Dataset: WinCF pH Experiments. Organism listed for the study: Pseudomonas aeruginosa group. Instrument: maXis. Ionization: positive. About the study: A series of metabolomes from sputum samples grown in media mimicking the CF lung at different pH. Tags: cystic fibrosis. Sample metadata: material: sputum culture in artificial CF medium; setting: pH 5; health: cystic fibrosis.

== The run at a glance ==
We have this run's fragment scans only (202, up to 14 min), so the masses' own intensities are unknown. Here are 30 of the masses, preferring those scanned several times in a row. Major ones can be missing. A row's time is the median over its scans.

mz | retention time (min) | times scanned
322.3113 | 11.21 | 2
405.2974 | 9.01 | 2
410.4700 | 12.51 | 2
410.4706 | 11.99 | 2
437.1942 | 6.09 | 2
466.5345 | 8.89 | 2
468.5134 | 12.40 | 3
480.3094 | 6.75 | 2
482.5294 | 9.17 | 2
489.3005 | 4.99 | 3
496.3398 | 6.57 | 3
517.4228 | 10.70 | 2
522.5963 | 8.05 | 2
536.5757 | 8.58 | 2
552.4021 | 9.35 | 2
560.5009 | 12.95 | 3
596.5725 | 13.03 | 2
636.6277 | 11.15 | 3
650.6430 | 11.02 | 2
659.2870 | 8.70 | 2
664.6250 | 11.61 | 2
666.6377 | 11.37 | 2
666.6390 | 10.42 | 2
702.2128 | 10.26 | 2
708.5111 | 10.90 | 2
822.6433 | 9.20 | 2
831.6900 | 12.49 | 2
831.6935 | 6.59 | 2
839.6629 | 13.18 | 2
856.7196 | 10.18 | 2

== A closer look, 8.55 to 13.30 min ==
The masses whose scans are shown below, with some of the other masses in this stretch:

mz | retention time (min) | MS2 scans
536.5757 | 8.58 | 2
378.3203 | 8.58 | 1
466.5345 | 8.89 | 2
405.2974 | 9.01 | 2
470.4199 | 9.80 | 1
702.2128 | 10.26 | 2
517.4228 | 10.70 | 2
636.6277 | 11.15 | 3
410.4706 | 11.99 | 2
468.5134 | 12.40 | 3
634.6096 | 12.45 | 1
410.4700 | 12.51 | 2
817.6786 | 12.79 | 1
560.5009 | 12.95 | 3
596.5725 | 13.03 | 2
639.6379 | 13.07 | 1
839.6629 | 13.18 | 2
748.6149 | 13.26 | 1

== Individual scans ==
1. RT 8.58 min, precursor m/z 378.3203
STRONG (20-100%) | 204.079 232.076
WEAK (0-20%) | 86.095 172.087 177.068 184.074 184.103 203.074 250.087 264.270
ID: Unassigned.

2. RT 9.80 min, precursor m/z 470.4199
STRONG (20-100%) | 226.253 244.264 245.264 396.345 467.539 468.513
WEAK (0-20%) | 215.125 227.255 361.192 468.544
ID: Tentative composition C28H56NO4+. Confidence 0.88.
Annotated peaks: 396.345 C24H46NO3+ (loss of C4H10O); 244.264 C15H34NO+; 226.253 C15H32N+

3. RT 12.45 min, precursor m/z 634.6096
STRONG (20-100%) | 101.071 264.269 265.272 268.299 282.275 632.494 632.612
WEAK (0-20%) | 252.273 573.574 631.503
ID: Tentative composition C41H80NO3+. A better scan would help confirm this. Much of the strong signal is not assigned to this ion.

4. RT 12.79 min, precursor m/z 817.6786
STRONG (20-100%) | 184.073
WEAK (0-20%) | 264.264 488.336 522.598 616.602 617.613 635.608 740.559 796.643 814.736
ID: Probably PC O-38:2, C46H90NO7P, as [M+NH4]+. Confidence 0.75.
Annotated peaks: 616.602 C41H78NO2+; 522.598 C36H76N+; 184.073 C5H15NO4P+

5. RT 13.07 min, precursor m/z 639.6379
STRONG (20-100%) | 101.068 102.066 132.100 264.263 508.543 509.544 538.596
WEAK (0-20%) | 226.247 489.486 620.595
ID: No confident match or formula.

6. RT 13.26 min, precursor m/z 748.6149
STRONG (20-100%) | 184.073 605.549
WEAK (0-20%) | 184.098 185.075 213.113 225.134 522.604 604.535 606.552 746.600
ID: No annotation.

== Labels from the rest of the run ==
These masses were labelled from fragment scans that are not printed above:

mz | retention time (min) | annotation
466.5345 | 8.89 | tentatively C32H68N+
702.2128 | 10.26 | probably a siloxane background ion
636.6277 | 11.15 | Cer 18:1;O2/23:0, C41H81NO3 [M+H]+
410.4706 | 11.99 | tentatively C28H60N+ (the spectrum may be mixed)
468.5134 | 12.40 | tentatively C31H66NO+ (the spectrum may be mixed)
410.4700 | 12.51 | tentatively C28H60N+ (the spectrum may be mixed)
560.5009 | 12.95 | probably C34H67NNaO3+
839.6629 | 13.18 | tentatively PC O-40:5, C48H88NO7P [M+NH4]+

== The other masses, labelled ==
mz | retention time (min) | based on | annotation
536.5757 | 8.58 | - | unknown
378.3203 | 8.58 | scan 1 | unknown
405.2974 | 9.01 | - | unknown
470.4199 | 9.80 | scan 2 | tentatively C28H56NO4+
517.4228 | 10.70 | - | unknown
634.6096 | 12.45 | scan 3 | tentatively C41H80NO3+ (the spectrum may be mixed)
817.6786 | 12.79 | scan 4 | likely PC O-38:2, C46H90NO7P [M+NH4]+
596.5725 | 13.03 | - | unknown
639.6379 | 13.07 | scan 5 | unknown
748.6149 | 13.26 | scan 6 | unknown